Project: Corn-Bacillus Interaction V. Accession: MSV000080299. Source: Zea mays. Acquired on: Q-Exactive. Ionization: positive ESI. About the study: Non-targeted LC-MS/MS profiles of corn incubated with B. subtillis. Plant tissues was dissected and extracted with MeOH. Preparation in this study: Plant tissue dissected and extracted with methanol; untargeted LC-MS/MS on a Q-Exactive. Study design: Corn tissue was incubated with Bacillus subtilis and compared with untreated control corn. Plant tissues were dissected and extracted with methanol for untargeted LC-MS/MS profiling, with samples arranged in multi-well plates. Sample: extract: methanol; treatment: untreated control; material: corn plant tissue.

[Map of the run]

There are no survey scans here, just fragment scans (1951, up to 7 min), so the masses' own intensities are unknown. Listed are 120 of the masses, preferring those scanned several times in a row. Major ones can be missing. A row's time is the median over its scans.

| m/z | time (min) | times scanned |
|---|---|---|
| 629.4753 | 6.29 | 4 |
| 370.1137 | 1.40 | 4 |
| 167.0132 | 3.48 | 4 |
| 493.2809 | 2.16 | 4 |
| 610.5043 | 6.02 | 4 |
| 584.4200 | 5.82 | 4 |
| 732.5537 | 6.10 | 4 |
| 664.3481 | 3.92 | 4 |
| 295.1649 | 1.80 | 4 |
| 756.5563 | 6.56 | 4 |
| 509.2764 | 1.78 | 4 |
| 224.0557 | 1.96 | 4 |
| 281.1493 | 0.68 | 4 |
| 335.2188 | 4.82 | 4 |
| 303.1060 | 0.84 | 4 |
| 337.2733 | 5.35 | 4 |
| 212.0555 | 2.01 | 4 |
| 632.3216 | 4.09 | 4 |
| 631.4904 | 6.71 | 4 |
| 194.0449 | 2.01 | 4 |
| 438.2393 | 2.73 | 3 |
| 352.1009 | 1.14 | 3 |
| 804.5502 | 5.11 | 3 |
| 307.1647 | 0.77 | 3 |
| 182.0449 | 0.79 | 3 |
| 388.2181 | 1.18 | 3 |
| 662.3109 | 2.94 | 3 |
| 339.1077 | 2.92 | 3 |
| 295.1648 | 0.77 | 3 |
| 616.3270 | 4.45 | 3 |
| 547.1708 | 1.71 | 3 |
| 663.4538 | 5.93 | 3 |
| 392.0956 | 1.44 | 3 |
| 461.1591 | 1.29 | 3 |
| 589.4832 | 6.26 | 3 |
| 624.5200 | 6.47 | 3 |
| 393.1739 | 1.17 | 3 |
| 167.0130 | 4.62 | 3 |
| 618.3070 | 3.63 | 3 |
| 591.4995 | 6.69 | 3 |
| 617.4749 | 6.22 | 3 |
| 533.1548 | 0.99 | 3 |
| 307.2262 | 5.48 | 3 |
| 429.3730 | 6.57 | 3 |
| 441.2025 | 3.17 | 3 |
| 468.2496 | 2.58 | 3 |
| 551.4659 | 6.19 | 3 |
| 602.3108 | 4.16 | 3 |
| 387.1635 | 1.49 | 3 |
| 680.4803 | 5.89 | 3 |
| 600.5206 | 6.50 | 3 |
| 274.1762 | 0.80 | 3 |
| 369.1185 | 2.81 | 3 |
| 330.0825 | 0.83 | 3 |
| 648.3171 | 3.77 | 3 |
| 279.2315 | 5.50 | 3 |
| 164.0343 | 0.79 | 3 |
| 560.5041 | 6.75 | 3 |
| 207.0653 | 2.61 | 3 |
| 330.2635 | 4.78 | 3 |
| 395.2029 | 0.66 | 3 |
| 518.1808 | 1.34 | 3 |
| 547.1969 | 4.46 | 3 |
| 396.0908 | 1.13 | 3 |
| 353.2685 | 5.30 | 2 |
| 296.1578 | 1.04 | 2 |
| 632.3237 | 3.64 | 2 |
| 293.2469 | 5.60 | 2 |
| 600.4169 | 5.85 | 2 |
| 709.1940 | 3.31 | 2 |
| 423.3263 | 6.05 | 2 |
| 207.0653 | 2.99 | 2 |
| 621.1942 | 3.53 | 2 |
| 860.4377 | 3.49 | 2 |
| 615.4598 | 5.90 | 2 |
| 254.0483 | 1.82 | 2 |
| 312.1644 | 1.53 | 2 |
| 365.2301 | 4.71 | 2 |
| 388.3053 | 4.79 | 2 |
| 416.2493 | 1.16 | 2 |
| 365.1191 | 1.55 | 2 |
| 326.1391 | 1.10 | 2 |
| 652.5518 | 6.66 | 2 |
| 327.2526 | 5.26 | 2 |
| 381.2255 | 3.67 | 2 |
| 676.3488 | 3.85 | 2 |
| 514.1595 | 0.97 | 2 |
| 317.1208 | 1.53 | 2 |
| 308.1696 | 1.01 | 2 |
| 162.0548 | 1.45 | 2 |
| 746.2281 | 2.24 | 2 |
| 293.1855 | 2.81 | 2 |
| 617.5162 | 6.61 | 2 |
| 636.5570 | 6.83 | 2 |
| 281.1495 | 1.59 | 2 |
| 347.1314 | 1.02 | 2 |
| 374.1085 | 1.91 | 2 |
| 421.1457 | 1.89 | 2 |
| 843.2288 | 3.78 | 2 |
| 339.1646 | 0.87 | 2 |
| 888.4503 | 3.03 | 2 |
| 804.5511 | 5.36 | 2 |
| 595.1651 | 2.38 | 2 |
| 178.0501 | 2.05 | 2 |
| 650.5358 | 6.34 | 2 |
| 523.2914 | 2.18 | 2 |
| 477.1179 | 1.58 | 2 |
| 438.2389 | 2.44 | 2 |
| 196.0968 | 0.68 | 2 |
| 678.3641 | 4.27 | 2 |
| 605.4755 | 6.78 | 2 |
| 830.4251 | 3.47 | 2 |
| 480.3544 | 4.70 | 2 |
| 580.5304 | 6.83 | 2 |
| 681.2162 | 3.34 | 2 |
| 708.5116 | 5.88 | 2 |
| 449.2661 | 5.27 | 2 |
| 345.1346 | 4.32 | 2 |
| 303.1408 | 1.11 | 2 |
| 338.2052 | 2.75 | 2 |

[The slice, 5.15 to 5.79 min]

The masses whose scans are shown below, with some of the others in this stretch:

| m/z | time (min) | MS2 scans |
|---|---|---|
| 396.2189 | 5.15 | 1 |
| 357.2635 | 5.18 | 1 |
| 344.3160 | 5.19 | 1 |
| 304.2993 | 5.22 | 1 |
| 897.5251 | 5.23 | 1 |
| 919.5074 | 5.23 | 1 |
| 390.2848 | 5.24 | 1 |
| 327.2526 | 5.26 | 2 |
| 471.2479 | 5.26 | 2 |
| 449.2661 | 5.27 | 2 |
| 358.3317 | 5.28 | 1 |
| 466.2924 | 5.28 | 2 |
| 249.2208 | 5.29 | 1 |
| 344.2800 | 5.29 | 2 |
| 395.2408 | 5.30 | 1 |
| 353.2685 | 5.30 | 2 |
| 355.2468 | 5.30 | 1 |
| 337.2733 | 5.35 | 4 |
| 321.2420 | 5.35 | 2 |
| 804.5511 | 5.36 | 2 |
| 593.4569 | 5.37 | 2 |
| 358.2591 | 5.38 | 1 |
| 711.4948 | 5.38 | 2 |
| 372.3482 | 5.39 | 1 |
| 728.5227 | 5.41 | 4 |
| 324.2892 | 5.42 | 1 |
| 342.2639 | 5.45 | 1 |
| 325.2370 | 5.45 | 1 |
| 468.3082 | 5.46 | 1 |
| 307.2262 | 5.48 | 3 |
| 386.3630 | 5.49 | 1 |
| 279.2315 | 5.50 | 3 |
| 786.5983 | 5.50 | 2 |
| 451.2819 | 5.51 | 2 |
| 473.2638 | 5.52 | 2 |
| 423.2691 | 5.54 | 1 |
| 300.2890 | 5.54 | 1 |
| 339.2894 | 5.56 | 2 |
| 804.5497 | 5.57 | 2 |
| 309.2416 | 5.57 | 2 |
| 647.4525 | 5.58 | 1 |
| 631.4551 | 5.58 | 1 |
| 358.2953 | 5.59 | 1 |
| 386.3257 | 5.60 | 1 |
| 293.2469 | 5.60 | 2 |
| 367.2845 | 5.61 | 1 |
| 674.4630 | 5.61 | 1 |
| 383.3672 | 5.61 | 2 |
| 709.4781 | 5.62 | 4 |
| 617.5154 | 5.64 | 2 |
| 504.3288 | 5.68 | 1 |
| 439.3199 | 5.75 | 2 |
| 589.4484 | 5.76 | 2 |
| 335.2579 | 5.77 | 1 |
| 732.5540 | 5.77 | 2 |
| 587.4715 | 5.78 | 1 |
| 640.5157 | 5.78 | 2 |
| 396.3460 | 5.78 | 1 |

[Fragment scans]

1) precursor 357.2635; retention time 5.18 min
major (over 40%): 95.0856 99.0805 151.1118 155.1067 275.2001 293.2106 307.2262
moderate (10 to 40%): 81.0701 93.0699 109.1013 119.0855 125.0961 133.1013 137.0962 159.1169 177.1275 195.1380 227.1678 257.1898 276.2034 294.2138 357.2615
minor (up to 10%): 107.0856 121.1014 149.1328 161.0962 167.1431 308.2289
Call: C20H37O5+; most likely C20H36O5 as [M+H]+. No structure assigned. Confidence 0.95.
Peaks: 357.2615 C20H37O5+ (precursor); 307.2262 C19H31O3+; 293.2106 C18H29O3+; 275.2001 C18H27O2+; 257.1898 C18H25O+; 195.1380 C12H19O2+; 177.1275 C12H17O+; 167.1431 C11H19O+; 161.0962 C11H13O+; 159.1169 C12H15+; 155.1067 C9H15O2+; 151.1118 C10H15O+; 149.1328 C11H17+; 137.0962 C9H13O+; 133.1013 C10H13+; 125.0961 C8H13O+; 121.1014 C9H13+; 119.0855 C9H11+; 109.1013 C8H13+; 107.0856 C8H11+; 99.0805 C6H11O+; 95.0856 C7H11+; 93.0699 C7H9+; 81.0701 C6H9+

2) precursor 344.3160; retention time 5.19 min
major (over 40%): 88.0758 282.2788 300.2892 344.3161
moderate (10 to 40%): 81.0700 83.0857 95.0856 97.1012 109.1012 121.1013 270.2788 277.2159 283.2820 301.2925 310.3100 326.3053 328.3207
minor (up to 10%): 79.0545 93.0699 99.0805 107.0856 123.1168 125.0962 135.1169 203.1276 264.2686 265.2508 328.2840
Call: The ion is C20H42NO3+. Confidence 0.99.
Peaks: 344.3161 C20H42NO3+ (precursor); 328.2840 C19H38NO3+ loss of CH4; 326.3053 C20H40NO2+ loss of H2O; 300.2892 C18H38NO2+ loss of C2H4O; 282.2788 C18H36NO+ loss of C2H6O2; 270.2788 C17H36NO+ loss of C3H6O2; 264.2686 C18H34N+; 135.1169 C10H15+; 125.0962 C8H13O+; 123.1168 C9H15+; 121.1013 C9H13+; 109.1012 C8H13+; 107.0856 C8H11+; 99.0805 C6H11O+; 97.1012 C7H13+; 95.0856 C7H11+; 93.0699 C7H9+; 88.0758 C4H10NO+; 83.0857 C6H11+; 81.0700 C6H9+; 79.0545 C6H7+

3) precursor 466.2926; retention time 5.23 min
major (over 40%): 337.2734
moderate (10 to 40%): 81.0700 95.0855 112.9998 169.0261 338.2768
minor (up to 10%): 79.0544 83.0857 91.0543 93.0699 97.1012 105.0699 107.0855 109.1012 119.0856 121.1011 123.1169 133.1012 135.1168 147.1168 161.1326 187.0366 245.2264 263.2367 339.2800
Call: [M+NH4]+ of C22H41O7P; a weak lead is CCCCCC=CCC=CCCCCCCCC(=O)OCC(O)COP(=O)(O)OC or something close to it. Confidence 0.52. Likely class: Glycerophospholipids.
Peaks: 337.2734 C21H37O3+; 169.0261 C4H10O5P+; 123.1169 C9H15+; 112.9998 CH6O4P+; 109.1012 C8H13+; 97.1012 C7H13+; 95.0855 C7H11+; 93.0699 C7H9+; 83.0857 C6H11+; 81.0700 C6H9+

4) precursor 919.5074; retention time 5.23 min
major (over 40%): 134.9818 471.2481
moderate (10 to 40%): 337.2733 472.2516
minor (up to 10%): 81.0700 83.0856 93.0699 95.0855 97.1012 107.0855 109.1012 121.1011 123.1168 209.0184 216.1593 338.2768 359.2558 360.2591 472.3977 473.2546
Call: Elutes with scan 3, and the two masses fit one molecule, C22H41O7P, as [M+NH4]+ there and [2M+Na]+ here. The ion is then C44H82NaO14P2+.
Peaks: 359.2558 C21H36NaO3+; 134.9818 CH5NaO4P+; 95.0855 C7H11+; 81.0700 C6H9+

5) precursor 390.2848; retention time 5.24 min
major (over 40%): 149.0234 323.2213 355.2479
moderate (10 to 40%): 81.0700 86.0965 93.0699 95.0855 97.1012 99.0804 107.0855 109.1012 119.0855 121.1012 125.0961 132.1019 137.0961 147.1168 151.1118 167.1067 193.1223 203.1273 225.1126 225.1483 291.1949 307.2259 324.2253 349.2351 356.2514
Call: C20H40NO6+; most likely C20H36O6 as [M+NH4]+. No structure assigned. Confidence 0.92.
Peaks: 355.2479 C20H35O5+ loss of H2O + NH3; 323.2213 C19H31O4+; 307.2259 C19H31O3+; 291.1949 C18H27O3+; 203.1273 C10H19O4+; 193.1223 C12H17O2+; 167.1067 C10H15O2+; 151.1118 C10H15O+; 149.0234 C8H5O3+; 147.1168 C11H15+; 137.0961 C9H13O+; 125.0961 C8H13O+; 121.1012 C9H13+; 119.0855 C9H11+; 109.1012 C8H13+; 107.0855 C8H11+; 99.0804 C6H11O+; 97.1012 C7H13+; 95.0855 C7H11+; 93.0699 C7H9+; 81.0700 C6H9+

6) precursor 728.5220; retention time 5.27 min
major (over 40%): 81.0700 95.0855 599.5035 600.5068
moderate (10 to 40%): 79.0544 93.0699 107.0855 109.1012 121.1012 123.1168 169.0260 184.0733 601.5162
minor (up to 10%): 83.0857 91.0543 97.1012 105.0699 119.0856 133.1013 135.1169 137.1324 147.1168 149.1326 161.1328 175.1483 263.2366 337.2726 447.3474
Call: Best ion formula, uncertain: C40H75NO8P+. Confidence 0.79.
Peaks: 601.5162 C39H69O4+; 599.5035 C39H67O4+; 447.3474 C28H47O4+; 337.2726 C21H37O3+; 263.2366 C18H31O+; 184.0733 C5H15NO4P+; 175.1483 C13H19+; 169.0260 C4H10O5P+; 161.1328 C12H17+; 149.1326 C11H17+; 147.1168 C11H15+; 137.1324 C10H17+; 135.1169 C10H15+; 133.1013 C10H13+; 123.1168 C9H15+; 121.1012 C9H13+; 119.0856 C9H11+; 109.1012 C8H13+; 107.0855 C8H11+; 105.0699 C8H9+; 97.1012 C7H13+; 95.0855 C7H11+; 93.0699 C7H9+; 91.0543 C7H7+; 83.0857 C6H11+; 81.0700 C6H9+; 79.0544 C6H7+

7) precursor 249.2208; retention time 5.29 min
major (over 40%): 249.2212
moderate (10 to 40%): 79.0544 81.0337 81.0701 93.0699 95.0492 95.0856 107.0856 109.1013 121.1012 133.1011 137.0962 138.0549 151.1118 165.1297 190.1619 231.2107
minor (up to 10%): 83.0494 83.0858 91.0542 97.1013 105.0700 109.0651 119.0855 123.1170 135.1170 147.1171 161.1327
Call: The ion is C17H29O+. Confidence 0.98.
Peaks: 249.2212 C17H29O+ (precursor); 231.2107 C17H27+ loss of H2O; 161.1327 C12H17+ loss of C5H12O; 151.1118 C10H15O+ loss of C7H14; 147.1171 C11H15+; 137.0962 C9H13O+; 135.1170 C10H15+; 133.1011 C10H13+; 123.1170 C9H15+; 121.1012 C9H13+; 119.0855 C9H11+; 109.1013 C8H13+; 109.0651 C7H9O+; 107.0856 C8H11+; 105.0700 C8H9+; 97.1013 C7H13+; 95.0856 C7H11+; 95.0492 C6H7O+; 93.0699 C7H9+; 91.0542 C7H7+; 83.0858 C6H11+; 83.0494 C5H7O+; 81.0701 C6H9+; 81.0337 C5H5O+; 79.0544 C6H7+

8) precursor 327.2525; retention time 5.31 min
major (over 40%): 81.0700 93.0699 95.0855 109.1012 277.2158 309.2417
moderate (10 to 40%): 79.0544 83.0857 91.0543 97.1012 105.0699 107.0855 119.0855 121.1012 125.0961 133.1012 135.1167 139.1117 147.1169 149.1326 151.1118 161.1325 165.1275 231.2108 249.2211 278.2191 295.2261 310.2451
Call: C19H35O4+; most likely C19H34O4 as [M+H]+. No structure assigned. Confidence 0.92.
Peaks: 309.2417 C19H33O3+ loss of H2O; 295.2261 C18H31O3+ loss of CH4O; 277.2158 C18H29O2+; 249.2211 C17H29O+ loss of C2H6O3; 231.2108 C17H27+; 165.1275 C11H17O+; 161.1325 C12H17+; 151.1118 C10H15O+; 149.1326 C11H17+; 147.1169 C11H15+; 139.1117 C9H15O+; 135.1167 C10H15+; 133.1012 C10H13+; 125.0961 C8H13O+; 121.1012 C9H13+; 119.0855 C9H11+; 109.1012 C8H13+; 107.0855 C8H11+; 105.0699 C8H9+; 97.1012 C7H13+; 95.0855 C7H11+; 93.0699 C7H9+; 91.0543 C7H7+; 83.0857 C6H11+; 81.0700 C6H9+; 79.0544 C6H7+

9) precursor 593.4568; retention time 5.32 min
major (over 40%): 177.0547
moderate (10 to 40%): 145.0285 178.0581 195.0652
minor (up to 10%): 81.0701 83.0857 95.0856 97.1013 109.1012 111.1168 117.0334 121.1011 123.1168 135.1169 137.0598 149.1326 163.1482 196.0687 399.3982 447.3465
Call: The ion is C39H61O4+. Confidence 0.99. Likely class: Steroids and steroid derivatives.
Peaks: 195.0652 C10H11O4+; 177.0547 C10H9O3+; 149.1326 C11H17+; 145.0285 C9H5O2+; 135.1169 C10H15+; 109.1012 C8H13+; 95.0856 C7H11+; 81.0701 C6H9+

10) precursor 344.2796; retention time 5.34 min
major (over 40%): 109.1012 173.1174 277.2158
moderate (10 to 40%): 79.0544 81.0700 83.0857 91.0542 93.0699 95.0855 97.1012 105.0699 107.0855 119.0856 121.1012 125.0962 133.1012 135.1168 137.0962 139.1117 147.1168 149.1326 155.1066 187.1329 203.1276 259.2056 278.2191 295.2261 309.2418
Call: Elutes with scan 8, and together they fit one molecule, C19H34O4, as [M+H]+ there and [M+NH4]+ here. So this ion is probably C19H38NO4+.
Peaks: 309.2418 C19H33O3+ loss of H2O + NH3; 295.2261 C18H31O3+; 277.2158 C18H29O2+; 259.2056 C18H27O+; 203.1276 C10H19O4+; 187.1329 C10H19O3+; 173.1174 C9H17O3+; 155.1066 C9H15O2+; 149.1326 C11H17+; 147.1168 C11H15+; 139.1117 C9H15O+; 137.0962 C9H13O+; 135.1168 C10H15+; 133.1012 C10H13+; 125.0962 C8H13O+; 121.1012 C9H13+; 119.0856 C9H11+; 109.1012 C8H13+; 107.0855 C8H11+; 105.0699 C8H9+; 97.1012 C7H13+; 95.0855 C7H11+; 93.0699 C7H9+; 91.0542 C7H7+; 83.0857 C6H11+; 81.0700 C6H9+; 79.0544 C6H7+

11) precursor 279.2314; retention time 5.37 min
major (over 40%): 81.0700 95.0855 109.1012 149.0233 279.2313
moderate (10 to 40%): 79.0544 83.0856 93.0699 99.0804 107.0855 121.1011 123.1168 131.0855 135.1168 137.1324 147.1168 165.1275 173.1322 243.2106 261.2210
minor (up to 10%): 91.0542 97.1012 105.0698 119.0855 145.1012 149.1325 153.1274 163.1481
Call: The ion is C18H31O2+. Confidence 1.00. Likely class: Fatty Acyls. Possibly formed in the source.
Peaks: 279.2313 C18H31O2+ (precursor); 261.2210 C18H29O+ loss of H2O; 243.2106 C18H27+ loss of 2 H2O; 165.1275 C11H17O+; 163.1481 C12H19+; 153.1274 C10H17O+; 149.1325 C11H17+; 147.1168 C11H15+; 145.1012 C11H13+; 137.1324 C10H17+; 135.1168 C10H15+; 131.0855 C10H11+; 123.1168 C9H15+; 121.1011 C9H13+; 119.0855 C9H11+; 109.1012 C8H13+; 107.0855 C8H11+; 105.0698 C8H9+; 99.0804 C6H11O+; 97.1012 C7H13+; 95.0855 C7H11+; 93.0699 C7H9+; 91.0542 C7H7+; 83.0856 C6H11+; 81.0700 C6H9+; 79.0544 C6H7+

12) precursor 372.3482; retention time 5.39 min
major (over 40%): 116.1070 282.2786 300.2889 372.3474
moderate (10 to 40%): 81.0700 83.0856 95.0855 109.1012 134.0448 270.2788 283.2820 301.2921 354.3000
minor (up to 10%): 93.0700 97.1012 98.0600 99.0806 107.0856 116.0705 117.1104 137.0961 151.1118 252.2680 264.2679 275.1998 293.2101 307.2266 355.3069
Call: C22H46NO3+; most likely C22H45NO3 as [M+H]+. No structure assigned. Confidence 0.93.
Peaks: 372.3474 C22H46NO3+ (precursor); 300.2889 C18H38NO2+ loss of C4H8O; 282.2786 C18H36NO+ loss of C4H10O2; 270.2788 C17H36NO+; 252.2680 C17H34N+; 151.1118 C10H15O+; 137.0961 C9H13O+; 116.1070 C6H14NO+; 116.0705 C5H10NO2+; 109.1012 C8H13+; 107.0856 C8H11+; 99.0806 C6H11O+; 98.0600 C5H8NO+; 97.1012 C7H13+; 95.0855 C7H11+; 93.0700 C7H9+; 83.0856 C6H11+; 81.0700 C6H9+

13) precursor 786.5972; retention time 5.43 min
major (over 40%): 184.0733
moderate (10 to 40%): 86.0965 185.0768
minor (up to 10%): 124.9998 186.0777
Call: Lipid: PC 36:2 (C44H84NO8P, [M+H]+).
Peaks: 184.0733 C5H15NO4P+; 124.9998 C2H6O4P+; 86.0965 C5H12N+

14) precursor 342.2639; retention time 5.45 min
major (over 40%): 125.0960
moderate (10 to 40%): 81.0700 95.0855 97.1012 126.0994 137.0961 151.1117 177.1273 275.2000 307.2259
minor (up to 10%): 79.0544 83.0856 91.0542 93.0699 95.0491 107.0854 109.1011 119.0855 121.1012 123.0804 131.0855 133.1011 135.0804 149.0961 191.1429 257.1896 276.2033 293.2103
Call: C19H36NO4+; most likely C19H32O4 as [M+NH4]+. No structure assigned. Confidence 0.99. Likely class: Fatty Acyls.
Peaks: 307.2259 C19H31O3+ loss of H2O + NH3; 293.2103 C18H29O3+; 275.2000 C18H27O2+; 257.1896 C18H25O+; 177.1273 C12H17O+; 151.1117 C10H15O+; 149.0961 C10H13O+; 137.0961 C9H13O+; 135.0804 C9H11O+; 133.1011 C10H13+; 131.0855 C10H11+; 125.0960 C8H13O+; 123.0804 C8H11O+; 121.1012 C9H13+; 119.0855 C9H11+; 109.1011 C8H13+; 107.0854 C8H11+; 97.1012 C7H13+; 95.0855 C7H11+; 95.0491 C6H7O+; 93.0699 C7H9+; 91.0542 C7H7+; 83.0856 C6H11+; 81.0700 C6H9+; 79.0544 C6H7+

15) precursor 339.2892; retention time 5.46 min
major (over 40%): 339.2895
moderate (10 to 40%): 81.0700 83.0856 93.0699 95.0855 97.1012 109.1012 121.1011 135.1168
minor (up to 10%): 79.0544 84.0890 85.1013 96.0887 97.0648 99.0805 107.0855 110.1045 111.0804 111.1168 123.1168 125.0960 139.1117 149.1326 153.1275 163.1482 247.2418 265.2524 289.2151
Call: The ion is C21H39O3+. Confidence 1.00. Likely class: Glycerolipids. Possibly formed in the source.
Peaks: 339.2895 C21H39O3+ (precursor); 265.2524 C18H33O+ loss of C3H6O2; 247.2418 C18H31+ loss of C3H8O3; 163.1482 C12H19+; 153.1275 C10H17O+; 149.1326 C11H17+; 139.1117 C9H15O+; 135.1168 C10H15+; 125.0960 C8H13O+; 123.1168 C9H15+; 121.1011 C9H13+; 111.1168 C8H15+; 111.0804 C7H11O+; 109.1012 C8H13+; 107.0855 C8H11+; 99.0805 C6H11O+; 97.1012 C7H13+; 97.0648 C6H9O+; 95.0855 C7H11+; 93.0699 C7H9+; 85.1013 C6H13+; 83.0856 C6H11+; 81.0700 C6H9+; 79.0544 C6H7+

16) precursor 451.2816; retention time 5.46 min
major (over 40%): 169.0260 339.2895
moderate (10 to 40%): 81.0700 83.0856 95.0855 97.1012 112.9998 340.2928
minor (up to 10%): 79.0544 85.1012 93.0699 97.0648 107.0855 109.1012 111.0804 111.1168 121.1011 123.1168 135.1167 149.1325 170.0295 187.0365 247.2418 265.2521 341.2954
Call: [M+H]+ of C22H43O7P; a weak lead is CCCCCCCCC=CCCCCCCCC(=O)OCC(O)COP(=O)(O)OC or something close to it. Confidence 0.63. Likely class: Glycerophospholipids.
Peaks: 339.2895 C21H39O3+; 169.0260 C4H10O5P+; 149.1325 C11H17+; 135.1167 C10H15+; 121.1011 C9H13+; 112.9998 CH6O4P+; 109.1012 C8H13+; 107.0855 C8H11+; 97.1012 C7H13+; 95.0855 C7H11+; 93.0699 C7H9+; 83.0856 C6H11+; 81.0700 C6H9+

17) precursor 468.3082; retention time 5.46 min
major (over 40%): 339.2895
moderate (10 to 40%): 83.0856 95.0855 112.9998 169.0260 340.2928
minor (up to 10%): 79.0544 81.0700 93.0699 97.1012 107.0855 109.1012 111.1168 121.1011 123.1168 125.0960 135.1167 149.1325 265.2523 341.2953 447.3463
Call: Elutes with scan 16, and the two masses fit one molecule, C22H43O7P, as [M+H]+ there and [M+NH4]+ here. That would make the ion C22H47NO7P+.
Candidates for C22H43O7P [M+NH4]+, with the chance of each: 0.49 CCCCCCCCC=CCCCCCCCC(=O)OCC(O)COP(=O)(O)OC; 0.07 CCCCCCCCC=CCCCCCCCC(=O)OC(CO)COP(=O)(O)OC; 0.44 something else
Peaks: 339.2895 C21H39O3+; 169.0260 C4H10O5P+; 135.1167 C10H15+; 121.1011 C9H13+; 112.9998 CH6O4P+; 109.1012 C8H13+; 97.1012 C7H13+; 95.0855 C7H11+; 93.0699 C7H9+; 83.0856 C6H11+; 81.0700 C6H9+

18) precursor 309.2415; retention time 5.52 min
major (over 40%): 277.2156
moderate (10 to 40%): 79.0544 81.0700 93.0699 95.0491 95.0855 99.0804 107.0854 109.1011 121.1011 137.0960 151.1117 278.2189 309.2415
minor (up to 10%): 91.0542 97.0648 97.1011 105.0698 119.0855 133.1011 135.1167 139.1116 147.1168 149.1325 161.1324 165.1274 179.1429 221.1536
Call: The ion is C19H33O3+. Confidence 1.00. Likely class: Fatty Acyls.
Peaks: 309.2415 C19H33O3+ (precursor); 277.2156 C18H29O2+ loss of CH4O; 221.1536 C14H21O2+ loss of C5H12O; 179.1429 C12H19O+; 161.1324 C12H17+; 151.1117 C10H15O+; 149.1325 C11H17+; 147.1168 C11H15+; 139.1116 C9H15O+; 137.0960 C9H13O+; 135.1167 C10H15+; 133.1011 C10H13+; 121.1011 C9H13+; 119.0855 C9H11+; 109.1011 C8H13+; 107.0854 C8H11+; 105.0698 C8H9+; 99.0804 C6H11O+; 97.1011 C7H13+; 97.0648 C6H9O+; 95.0855 C7H11+; 95.0491 C6H7O+; 93.0699 C7H9+; 91.0542 C7H7+; 81.0700 C6H9+; 79.0544 C6H7+

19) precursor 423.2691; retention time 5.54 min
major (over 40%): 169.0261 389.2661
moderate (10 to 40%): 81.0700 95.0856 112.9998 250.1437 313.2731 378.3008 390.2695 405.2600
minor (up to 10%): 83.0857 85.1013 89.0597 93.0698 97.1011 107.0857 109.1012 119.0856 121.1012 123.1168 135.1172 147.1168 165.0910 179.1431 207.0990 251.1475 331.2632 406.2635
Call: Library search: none. Formula: undetermined. Losses from the precursor: H2O to 405.2600. Small ions: 123.1168 C9H15+, 121.1012 C9H13+, 109.1012 C8H13+, 95.0856 C7H11+, 85.1013 C6H13+, 81.0700 C6H9+.

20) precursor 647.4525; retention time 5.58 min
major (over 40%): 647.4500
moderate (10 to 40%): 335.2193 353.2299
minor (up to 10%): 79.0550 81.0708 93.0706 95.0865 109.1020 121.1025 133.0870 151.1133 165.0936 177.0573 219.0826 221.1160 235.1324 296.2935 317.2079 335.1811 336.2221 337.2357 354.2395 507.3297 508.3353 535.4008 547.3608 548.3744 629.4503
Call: The ion is C36H64NaO8+. Confidence 0.95.
Peaks: 647.4500 C36H64NaO8+ (precursor); 547.3608 C30H52NaO7+; 535.4008 C32H55O6+; 353.2299 C18H34NaO5+; 335.2193 C18H32NaO4+; 317.2079 C18H30NaO3+; 235.1324 C14H19O3+; 95.0865 C7H11+; 81.0708 C6H9+

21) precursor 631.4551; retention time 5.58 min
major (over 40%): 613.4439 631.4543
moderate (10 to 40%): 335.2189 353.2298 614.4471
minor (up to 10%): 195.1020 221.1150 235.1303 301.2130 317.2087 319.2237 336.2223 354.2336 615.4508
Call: C36H64NaO7+; most likely C36H64O7 as [M+Na]+. No structure assigned. Confidence 0.94. Likely class: Fatty Acyls.
Peaks: 631.4543 C36H64NaO7+ (precursor); 613.4439 C36H62NaO6+ loss of H2O; 353.2298 C18H34NaO5+; 335.2189 C18H32NaO4+; 319.2237 C18H32NaO3+; 317.2087 C18H30NaO3+; 235.1303 C12H20NaO3+; 221.1150 C11H18NaO3+

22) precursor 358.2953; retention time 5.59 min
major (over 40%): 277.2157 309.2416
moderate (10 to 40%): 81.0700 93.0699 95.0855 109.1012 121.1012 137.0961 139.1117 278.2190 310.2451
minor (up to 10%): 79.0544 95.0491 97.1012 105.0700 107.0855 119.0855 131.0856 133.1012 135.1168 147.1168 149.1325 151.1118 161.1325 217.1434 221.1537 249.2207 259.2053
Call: C20H40NO4+; most likely C20H36O4 as [M+NH4]+. No structure assigned. Confidence 0.96.
Candidates for C20H36O4 [M+NH4]+, with the chance of each: 0.10 dimethyl (E)-octadec-9-enedioate, COC(=O)CCCCCCCC=CCCCCCCCC(=O)OC; 0.90 something else
Peaks: 309.2416 C19H33O3+; 277.2157 C18H29O2+; 259.2053 C18H27O+; 249.2207 C17H29O+; 217.1434 C11H21O4+; 151.1118 C10H15O+; 149.1325 C11H17+; 147.1168 C11H15+; 139.1117 C9H15O+; 137.0961 C9H13O+; 135.1168 C10H15+; 133.1012 C10H13+; 131.0856 C10H11+; 121.1012 C9H13+; 119.0855 C9H11+; 109.1012 C8H13+; 107.0855 C8H11+; 105.0700 C8H9+; 97.1012 C7H13+; 95.0855 C7H11+; 95.0491 C6H7O+; 93.0699 C7H9+; 81.0700 C6H9+; 79.0544 C6H7+

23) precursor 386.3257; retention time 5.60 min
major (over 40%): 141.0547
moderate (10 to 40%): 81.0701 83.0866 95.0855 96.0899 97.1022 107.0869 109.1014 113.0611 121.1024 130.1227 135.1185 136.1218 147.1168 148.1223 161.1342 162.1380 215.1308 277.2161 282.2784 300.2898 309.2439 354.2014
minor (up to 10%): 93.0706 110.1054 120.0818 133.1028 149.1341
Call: Best ion formula, uncertain: C22H44NO4+. A better scan would help confirm this. Confidence 0.80.
Peaks: 309.2439 C19H33O3+; 300.2898 C18H38NO2+ loss of C4H6O2; 282.2784 C18H36NO+; 147.1168 C11H15+; 141.0547 C7H9O3+; 130.1227 C7H16NO+; 120.0818 C8H10N+; 109.1014 C8H13+; 97.1022 C7H13+; 95.0855 C7H11+; 93.0706 C7H9+; 81.0701 C6H9+

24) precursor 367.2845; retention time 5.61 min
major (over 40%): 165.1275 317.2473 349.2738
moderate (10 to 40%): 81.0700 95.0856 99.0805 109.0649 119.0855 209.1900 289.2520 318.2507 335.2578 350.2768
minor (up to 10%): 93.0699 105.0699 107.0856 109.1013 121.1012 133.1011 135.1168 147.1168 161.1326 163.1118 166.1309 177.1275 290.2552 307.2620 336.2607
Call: The ion is C22H39O4+. Confidence 0.99.
Peaks: 349.2738 C22H37O3+ loss of H2O; 335.2578 C21H35O3+ loss of CH4O; 317.2473 C21H33O2+; 307.2620 C20H35O2+ loss of C2H4O2; 289.2520 C20H33O+ loss of C2H6O3; 209.1900 C14H25O+; 177.1275 C12H17O+; 165.1275 C11H17O+; 163.1118 C11H15O+; 161.1326 C12H17+; 147.1168 C11H15+; 135.1168 C10H15+; 133.1011 C10H13+; 121.1012 C9H13+; 119.0855 C9H11+; 109.1013 C8H13+; 109.0649 C7H9O+; 107.0856 C8H11+; 105.0699 C8H9+; 99.0805 C6H11O+; 95.0856 C7H11+; 93.0699 C7H9+; 81.0700 C6H9+

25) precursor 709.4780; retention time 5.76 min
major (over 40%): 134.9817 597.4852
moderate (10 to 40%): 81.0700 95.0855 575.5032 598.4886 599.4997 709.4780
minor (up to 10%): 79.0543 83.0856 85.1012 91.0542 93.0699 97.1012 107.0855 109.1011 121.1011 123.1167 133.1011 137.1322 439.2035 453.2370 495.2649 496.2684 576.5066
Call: C38H71NaO8P+; most likely C38H71O8P as [M+Na]+. No structure assigned. Confidence 0.95. Likely class: Glycerophospholipids.
Peaks: 709.4780 C38H71NaO8P+ (precursor); 599.4997 C37H68NaO4+; 134.9817 CH5NaO4P+; 123.1167 C9H15+; 109.1011 C8H13+; 95.0855 C7H11+; 93.0699 C7H9+; 85.1012 C6H13+; 83.0856 C6H11+; 81.0700 C6H9+

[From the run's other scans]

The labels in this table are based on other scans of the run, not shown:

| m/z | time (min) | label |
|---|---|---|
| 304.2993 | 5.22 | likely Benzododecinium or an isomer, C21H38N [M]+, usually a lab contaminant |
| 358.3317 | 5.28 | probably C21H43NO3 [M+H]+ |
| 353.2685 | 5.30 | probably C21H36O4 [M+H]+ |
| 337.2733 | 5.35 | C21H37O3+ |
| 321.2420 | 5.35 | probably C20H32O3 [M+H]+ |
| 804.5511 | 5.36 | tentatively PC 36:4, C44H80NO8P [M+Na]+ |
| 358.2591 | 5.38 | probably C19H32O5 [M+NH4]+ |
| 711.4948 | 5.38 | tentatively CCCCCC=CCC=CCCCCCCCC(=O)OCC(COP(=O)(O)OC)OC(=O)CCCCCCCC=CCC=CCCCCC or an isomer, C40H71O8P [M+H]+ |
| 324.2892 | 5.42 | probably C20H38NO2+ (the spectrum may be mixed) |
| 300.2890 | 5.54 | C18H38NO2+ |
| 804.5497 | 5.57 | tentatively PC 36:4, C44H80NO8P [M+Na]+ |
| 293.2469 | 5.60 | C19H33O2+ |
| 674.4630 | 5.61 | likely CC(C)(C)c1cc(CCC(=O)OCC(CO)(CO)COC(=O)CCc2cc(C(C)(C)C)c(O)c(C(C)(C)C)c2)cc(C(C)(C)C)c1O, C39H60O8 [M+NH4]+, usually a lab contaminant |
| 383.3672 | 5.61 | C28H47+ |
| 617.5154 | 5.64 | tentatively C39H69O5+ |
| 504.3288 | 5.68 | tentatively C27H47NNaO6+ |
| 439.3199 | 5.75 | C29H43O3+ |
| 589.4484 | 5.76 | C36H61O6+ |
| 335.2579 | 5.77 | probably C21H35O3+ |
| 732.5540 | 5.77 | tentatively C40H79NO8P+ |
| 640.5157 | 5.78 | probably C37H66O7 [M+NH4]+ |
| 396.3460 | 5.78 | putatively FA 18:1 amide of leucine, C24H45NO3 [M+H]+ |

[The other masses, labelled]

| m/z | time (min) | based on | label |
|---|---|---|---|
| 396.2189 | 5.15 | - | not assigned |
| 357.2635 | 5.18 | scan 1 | probably C20H36O5 [M+H]+ |
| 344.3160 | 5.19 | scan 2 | C20H42NO3+ |
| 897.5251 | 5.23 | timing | probably [2M+H]+ of the molecule that gives 466.2924 (tentatively CCCCCC=CCC=CCCCCCCCC(=O)OCC(O)COP(=O)(O)OC or an isomer) |
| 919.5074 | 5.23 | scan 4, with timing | probably [2M+Na]+ of the molecule that gives 466.2924 (tentatively CCCCCC=CCC=CCCCCCCCC(=O)OCC(O)COP(=O)(O)OC or an isomer) |
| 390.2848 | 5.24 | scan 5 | probably C20H36O6 [M+NH4]+ |
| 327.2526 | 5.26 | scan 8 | probably C19H34O4 [M+H]+ |
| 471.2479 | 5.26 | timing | probably [M+Na]+ of the molecule that gives 466.2924 (tentatively CCCCCC=CCC=CCCCCCCCC(=O)OCC(O)COP(=O)(O)OC or an isomer) |
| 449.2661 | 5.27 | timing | probably [M+H]+ of the molecule that gives 466.2924 (tentatively CCCCCC=CCC=CCCCCCCCC(=O)OCC(O)COP(=O)(O)OC or an isomer) |
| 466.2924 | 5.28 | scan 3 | tentatively CCCCCC=CCC=CCCCCCCCC(=O)OCC(O)COP(=O)(O)OC or an isomer, C22H41O7P [M+NH4]+ |
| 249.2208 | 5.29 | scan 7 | C17H29O+ |
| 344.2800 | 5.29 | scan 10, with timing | probably [M+NH4]+ of the molecule that gives 327.2526 (C19H34O4) |
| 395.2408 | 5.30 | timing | probably [M+Na]+ of the molecule that gives 390.2848 (C20H36O6) |
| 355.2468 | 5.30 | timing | probably [M+H-H2O]+ of the molecule that gives 390.2848 (C20H36O6) |
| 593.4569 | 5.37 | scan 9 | C39H61O4+ |
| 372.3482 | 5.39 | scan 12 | probably C22H45NO3 [M+H]+ |
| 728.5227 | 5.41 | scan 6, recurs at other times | tentatively C40H75NO8P+ (perhaps background, or a peak's tail) |
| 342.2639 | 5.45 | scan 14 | probably C19H32O4 [M+NH4]+ |
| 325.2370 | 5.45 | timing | probably [M+H]+ of the molecule that gives 342.2639 (C19H32O4) |
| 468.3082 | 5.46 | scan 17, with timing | probably [M+NH4]+ of the molecule that gives 451.2819 (tentatively CCCCCCCCC=CCCCCCCCC(=O)OCC(O)COP(=O)(O)OC or an isomer) |
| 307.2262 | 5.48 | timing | probably [M+H-H2O]+ of the molecule that gives 342.2639 (C19H32O4) |
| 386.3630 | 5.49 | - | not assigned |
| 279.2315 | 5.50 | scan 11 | C18H31O2+ |
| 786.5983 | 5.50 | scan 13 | PC 36:2, C44H84NO8P [M+H]+ |
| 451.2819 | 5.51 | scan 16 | tentatively CCCCCCCCC=CCCCCCCCC(=O)OCC(O)COP(=O)(O)OC or an isomer, C22H43O7P [M+H]+ |
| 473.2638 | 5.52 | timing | probably [M+Na]+ of the molecule that gives 451.2819 (tentatively CCCCCCCCC=CCCCCCCCC(=O)OCC(O)COP(=O)(O)OC or an isomer) |
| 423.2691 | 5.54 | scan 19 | not assigned |
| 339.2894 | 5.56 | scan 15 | C21H39O3+ |
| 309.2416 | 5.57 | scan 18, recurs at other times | C19H33O3+ (perhaps background, or a peak's tail) |
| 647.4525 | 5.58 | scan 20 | C36H64NaO8+ |
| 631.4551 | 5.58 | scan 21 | probably C36H64O7 [M+Na]+ |
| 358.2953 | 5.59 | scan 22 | probably C20H36O4 [M+NH4]+ |
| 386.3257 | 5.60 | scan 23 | tentatively C22H44NO4+ |
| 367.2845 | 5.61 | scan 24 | C22H39O4+ |
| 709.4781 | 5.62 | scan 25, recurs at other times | probably C38H71O8P [M+Na]+ (perhaps background, or a peak's tail) |
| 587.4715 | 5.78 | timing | probably [M+H-2H2O]+ of the molecule that gives 640.5157 (C37H66O7) |

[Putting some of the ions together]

- At 5.24 min, 3 masses probably come from one molecule, C20H36O6: 390.2848 [M+NH4]+, 395.2408 [M+Na]+ and 355.2468 [M+H-H2O]+.
- At 5.26 min, 2 masses probably come from one molecule, C19H34O4: 327.2526 [M+H]+ and 344.2800 [M+NH4]+.
- At 5.28 min, 5 masses probably come from one molecule, tentatively CCCCCC=CCC=CCCCCCCCC(=O)OCC(O)COP(=O)(O)OC or an isomer (C22H41O7P): 466.2924 [M+NH4]+, 449.2661 [M+H]+, 471.2479 [M+Na]+, 897.5251 [2M+H]+ and 919.5074 [2M+Na]+.
- At 5.45 min, 3 masses probably come from one molecule, C19H32O4: 342.2639 [M+NH4]+, 325.2370 [M+H]+ and 307.2262 [M+H-H2O]+.
- At 5.51 min, 3 masses probably come from one molecule, tentatively CCCCCCCCC=CCCCCCCCC(=O)OCC(O)COP(=O)(O)OC or an isomer (C22H43O7P): 451.2819 [M+H]+, 473.2638 [M+Na]+ and 468.3082 [M+NH4]+.
- At 5.78 min, 2 masses probably come from one molecule, C37H66O7: 640.5157 [M+NH4]+ and 587.4715 [M+H-2H2O]+.